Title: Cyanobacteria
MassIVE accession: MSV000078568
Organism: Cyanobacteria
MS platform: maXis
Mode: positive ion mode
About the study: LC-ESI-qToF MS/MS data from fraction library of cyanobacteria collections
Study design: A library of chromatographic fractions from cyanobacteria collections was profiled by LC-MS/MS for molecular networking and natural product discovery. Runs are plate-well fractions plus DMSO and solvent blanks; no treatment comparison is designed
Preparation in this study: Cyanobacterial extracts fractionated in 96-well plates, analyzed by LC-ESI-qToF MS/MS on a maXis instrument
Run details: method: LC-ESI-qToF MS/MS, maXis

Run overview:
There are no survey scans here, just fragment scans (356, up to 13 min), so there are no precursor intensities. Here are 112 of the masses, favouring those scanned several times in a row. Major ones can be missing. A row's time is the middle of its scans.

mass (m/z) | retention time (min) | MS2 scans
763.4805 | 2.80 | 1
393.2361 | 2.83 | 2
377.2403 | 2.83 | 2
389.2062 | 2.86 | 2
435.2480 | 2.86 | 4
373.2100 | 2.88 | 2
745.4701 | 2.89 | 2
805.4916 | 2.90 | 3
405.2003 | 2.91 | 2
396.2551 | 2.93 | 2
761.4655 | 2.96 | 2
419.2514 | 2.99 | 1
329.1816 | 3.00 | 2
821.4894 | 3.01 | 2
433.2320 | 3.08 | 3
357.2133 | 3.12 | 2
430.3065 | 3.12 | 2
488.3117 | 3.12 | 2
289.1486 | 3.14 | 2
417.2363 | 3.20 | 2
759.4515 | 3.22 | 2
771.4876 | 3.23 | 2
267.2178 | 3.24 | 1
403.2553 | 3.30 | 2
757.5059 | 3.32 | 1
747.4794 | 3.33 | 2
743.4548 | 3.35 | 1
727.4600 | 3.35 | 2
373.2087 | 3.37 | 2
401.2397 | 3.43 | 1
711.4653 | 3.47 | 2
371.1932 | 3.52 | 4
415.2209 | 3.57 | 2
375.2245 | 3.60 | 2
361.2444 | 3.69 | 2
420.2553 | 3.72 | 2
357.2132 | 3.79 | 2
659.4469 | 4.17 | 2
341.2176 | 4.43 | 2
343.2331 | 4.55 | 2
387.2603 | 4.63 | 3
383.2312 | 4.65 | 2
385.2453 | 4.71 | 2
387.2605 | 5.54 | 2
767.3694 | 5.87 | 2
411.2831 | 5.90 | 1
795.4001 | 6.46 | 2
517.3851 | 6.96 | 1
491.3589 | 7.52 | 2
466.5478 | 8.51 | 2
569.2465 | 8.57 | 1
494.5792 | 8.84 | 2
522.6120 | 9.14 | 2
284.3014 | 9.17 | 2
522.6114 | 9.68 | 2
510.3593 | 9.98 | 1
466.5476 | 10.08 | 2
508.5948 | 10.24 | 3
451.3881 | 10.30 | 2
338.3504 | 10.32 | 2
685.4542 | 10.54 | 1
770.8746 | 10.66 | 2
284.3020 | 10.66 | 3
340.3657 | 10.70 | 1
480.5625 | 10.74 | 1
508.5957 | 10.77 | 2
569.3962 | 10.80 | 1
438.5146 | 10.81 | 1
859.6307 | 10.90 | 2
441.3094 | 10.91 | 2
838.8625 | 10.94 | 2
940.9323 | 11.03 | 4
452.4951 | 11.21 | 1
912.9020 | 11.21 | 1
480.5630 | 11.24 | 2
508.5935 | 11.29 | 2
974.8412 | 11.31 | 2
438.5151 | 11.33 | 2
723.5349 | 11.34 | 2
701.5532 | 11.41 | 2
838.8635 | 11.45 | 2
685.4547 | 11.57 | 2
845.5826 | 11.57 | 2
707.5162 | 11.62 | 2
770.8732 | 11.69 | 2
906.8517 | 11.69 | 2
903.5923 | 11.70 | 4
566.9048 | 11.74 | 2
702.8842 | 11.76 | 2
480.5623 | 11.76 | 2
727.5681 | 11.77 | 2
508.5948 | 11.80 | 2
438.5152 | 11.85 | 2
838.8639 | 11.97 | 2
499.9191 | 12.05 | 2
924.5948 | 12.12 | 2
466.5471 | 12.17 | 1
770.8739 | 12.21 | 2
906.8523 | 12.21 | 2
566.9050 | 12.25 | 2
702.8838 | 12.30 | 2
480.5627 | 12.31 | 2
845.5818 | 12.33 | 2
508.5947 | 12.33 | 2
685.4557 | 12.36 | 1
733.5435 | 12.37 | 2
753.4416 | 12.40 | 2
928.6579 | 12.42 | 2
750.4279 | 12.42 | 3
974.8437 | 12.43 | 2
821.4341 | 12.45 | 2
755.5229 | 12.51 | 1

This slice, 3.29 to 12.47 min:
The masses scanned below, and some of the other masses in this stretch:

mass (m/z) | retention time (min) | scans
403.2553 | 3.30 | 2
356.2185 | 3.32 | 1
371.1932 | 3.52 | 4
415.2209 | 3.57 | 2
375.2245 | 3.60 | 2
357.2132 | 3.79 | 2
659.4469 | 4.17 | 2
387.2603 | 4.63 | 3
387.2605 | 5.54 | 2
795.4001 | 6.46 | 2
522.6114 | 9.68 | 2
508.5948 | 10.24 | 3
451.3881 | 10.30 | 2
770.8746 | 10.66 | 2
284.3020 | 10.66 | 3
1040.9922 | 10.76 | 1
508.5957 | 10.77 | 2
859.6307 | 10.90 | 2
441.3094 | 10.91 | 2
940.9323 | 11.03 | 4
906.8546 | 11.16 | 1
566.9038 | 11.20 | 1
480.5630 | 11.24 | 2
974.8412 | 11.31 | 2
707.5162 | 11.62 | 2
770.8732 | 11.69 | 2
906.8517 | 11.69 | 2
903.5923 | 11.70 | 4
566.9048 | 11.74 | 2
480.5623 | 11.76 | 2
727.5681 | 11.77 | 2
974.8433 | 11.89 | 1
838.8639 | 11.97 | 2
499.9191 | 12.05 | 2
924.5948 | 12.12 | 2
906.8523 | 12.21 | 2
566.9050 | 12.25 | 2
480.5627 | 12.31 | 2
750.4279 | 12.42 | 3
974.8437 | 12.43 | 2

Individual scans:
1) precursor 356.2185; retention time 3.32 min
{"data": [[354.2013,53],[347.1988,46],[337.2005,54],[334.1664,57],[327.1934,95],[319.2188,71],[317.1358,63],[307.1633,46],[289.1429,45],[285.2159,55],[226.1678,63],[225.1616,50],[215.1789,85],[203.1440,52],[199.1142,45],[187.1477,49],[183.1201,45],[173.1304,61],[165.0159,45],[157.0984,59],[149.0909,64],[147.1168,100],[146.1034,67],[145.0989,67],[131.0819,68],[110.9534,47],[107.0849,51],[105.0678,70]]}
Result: Best ion formula, uncertain: C17H30N3O5+. The call may need more than this one scan. Confidence 0.63.
Assigned peaks: 107.0849 C8H11+; 131.0819 C5H11N2O2+; 145.0989 C6H13N2O2+; 147.1168 C11H15+; 149.0909 C5H13N2O3+; 157.0984 C7H13N2O2+; 173.1304 C13H17+; 187.1477 C14H19+; 203.1440 C14H19O+; 215.1789 C16H23+; 225.1616 C12H21N2O2+; 285.2159 C15H29N2O3+ loss of C2HNO2; 307.1633 C16H23N2O4+; 327.1934 C16H27N2O5+ loss of CH3N

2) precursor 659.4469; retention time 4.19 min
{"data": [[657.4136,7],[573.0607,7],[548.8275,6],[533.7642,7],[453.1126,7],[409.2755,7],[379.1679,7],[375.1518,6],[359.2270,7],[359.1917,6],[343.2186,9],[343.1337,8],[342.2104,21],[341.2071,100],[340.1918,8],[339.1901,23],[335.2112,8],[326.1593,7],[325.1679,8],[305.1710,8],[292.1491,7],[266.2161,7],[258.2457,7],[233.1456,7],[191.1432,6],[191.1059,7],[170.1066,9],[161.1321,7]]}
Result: Best ion formula, uncertain: C32H65O13+. What was isolated is the M+2 isotope of that ion. Confidence 0.54.

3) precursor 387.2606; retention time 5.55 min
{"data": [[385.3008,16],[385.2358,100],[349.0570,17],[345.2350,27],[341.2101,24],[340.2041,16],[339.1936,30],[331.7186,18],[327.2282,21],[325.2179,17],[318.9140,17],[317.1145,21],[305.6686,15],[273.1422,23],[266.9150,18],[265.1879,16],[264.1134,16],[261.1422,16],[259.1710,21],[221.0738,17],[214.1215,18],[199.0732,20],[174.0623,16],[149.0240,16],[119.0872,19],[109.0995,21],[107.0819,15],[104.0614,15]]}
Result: Best ion formula, uncertain: C18H35N4O5+. The call may need more than this one scan.

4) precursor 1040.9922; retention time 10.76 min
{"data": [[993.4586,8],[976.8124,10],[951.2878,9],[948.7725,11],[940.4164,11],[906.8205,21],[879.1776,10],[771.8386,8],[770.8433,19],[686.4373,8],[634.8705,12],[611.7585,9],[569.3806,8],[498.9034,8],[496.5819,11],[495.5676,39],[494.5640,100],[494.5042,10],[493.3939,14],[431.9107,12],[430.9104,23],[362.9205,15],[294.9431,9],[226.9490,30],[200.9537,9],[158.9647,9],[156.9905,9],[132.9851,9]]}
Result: Best ion formula, uncertain: C68H130NO5+. Some main peaks are unassigned, so the spectrum may be mixed.

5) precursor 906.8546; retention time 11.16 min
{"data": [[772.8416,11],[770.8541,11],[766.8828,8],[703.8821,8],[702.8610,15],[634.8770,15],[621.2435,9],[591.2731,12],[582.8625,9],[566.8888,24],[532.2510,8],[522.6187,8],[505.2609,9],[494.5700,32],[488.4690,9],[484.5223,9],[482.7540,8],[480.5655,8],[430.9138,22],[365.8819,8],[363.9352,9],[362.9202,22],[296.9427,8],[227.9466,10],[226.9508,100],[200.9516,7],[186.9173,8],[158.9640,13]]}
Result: Best ion formula, uncertain: C57H112NO6+. This scan alone may not settle the call. Some main peaks are unassigned, so the spectrum may be mixed.

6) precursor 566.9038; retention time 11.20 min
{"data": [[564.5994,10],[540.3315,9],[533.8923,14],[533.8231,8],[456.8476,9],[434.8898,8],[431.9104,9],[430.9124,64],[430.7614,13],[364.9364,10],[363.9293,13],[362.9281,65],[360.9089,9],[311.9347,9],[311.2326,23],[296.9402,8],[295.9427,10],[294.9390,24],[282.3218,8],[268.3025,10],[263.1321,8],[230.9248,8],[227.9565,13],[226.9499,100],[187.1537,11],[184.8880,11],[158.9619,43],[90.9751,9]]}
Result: Likely inorganic or metal-containing ion. This scan alone may not settle the call. Confidence 0.69.

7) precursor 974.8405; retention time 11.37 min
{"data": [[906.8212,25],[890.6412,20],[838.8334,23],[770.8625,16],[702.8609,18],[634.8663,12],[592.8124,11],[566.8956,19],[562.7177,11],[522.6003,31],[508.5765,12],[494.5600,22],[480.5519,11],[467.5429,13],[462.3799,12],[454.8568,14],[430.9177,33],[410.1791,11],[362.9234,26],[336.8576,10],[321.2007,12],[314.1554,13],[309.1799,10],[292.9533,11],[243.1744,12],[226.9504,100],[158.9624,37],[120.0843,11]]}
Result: Best ion formula, uncertain: C58H113NNaO8+. This ion alone may not settle the call. Some main peaks are unassigned, so the spectrum may be mixed.

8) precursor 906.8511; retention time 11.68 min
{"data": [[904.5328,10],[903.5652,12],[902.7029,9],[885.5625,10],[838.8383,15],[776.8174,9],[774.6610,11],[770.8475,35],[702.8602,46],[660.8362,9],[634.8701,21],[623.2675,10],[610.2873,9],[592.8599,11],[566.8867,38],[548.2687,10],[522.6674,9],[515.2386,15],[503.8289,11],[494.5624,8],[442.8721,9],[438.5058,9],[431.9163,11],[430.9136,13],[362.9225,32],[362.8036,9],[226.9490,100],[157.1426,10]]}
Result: Best ion formula, uncertain: C57H112NO6+. This scan alone may not settle the call. Some main peaks are unassigned, so the spectrum may be mixed.

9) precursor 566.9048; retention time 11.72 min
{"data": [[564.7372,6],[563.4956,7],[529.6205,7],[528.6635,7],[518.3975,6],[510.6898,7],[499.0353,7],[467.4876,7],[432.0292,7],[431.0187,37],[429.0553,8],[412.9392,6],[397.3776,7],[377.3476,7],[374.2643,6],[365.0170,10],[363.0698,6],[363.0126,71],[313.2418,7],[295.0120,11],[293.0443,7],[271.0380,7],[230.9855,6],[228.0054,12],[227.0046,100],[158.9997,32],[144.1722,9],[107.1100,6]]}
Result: Likely inorganic or metal-containing ion. This scan alone may not settle the call. Confidence 0.66.

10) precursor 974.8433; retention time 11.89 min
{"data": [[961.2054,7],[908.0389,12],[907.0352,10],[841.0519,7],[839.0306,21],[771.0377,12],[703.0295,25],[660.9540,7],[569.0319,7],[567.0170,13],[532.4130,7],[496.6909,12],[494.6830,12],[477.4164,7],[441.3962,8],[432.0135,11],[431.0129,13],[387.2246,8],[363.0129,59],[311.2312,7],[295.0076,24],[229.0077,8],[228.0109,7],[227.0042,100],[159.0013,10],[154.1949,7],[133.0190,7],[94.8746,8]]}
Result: Best ion formula, uncertain: C58H113NNaO8+. This ion alone may not settle the call.

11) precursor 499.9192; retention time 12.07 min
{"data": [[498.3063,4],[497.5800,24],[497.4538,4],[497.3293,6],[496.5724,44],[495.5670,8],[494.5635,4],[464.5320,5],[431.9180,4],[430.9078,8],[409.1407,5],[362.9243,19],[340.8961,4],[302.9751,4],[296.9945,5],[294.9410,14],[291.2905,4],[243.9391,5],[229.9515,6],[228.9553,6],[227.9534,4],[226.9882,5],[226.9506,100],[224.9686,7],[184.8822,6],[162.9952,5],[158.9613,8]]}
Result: Likely inorganic or metal-containing ion. This scan alone may not settle the call. Confidence 0.52.

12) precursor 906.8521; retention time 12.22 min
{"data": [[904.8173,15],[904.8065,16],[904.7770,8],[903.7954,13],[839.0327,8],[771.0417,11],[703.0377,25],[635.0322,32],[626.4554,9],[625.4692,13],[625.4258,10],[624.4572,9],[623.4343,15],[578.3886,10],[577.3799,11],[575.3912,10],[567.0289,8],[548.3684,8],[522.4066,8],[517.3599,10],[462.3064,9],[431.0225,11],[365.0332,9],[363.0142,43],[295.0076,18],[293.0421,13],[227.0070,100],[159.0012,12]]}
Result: Best ion formula, uncertain: C57H112NO6+. Some main peaks are unassigned, so the spectrum may be mixed.

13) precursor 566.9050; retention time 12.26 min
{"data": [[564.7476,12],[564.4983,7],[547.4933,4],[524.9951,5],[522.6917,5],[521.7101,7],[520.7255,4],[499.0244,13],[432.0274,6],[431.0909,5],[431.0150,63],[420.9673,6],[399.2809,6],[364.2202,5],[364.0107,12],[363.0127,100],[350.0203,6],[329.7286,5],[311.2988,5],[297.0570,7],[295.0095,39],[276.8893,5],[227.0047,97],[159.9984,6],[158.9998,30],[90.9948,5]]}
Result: Likely inorganic or metal-containing ion. This scan alone may not settle the call. Confidence 0.78.

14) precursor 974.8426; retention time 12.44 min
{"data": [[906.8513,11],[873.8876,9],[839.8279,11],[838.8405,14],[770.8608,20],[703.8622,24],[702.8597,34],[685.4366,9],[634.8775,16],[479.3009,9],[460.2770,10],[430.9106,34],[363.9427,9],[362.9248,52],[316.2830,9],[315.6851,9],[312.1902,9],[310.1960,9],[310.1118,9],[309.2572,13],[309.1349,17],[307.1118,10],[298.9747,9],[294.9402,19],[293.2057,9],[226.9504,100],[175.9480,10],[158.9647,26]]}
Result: Best ion formula, uncertain: C58H113NNaO8+. This ion alone may not settle the call. Some main peaks are unassigned, so the spectrum may be mixed.

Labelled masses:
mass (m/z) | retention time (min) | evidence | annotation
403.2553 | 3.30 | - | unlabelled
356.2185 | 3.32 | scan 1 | tentatively C17H30N3O5+
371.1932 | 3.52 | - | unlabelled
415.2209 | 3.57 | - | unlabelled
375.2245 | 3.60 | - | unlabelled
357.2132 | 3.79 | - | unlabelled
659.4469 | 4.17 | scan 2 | perhaps an isotope peak of C32H65O13+
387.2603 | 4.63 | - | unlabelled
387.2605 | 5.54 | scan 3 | tentatively C18H35N4O5+
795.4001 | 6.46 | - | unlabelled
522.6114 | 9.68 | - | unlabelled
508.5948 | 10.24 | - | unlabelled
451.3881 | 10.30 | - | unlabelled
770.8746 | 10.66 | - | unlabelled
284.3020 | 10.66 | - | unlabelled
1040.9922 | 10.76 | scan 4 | tentatively C68H130NO5+ (the spectrum may be mixed)
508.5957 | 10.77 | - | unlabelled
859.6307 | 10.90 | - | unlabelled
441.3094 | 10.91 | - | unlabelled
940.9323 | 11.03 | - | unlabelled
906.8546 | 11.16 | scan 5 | tentatively C57H112NO6+ (the spectrum may be mixed)
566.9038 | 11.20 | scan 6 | probably an inorganic or metal-containing ion
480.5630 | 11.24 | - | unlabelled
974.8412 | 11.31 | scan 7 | tentatively C58H113NNaO8+ (the spectrum may be mixed)
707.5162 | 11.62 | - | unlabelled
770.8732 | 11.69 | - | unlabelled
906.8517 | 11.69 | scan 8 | tentatively C57H112NO6+ (the spectrum may be mixed)
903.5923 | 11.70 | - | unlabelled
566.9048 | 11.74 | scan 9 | probably an inorganic or metal-containing ion
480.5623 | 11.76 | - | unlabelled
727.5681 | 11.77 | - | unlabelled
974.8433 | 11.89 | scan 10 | tentatively C58H113NNaO8+
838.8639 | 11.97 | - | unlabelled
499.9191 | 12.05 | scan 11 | probably an inorganic or metal-containing ion
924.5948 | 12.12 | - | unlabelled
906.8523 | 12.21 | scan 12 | tentatively C57H112NO6+ (the spectrum may be mixed)
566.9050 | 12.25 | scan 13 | probably an inorganic or metal-containing ion
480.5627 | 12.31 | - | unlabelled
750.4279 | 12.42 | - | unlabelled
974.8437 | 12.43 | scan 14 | tentatively C58H113NNaO8+ (the spectrum may be mixed)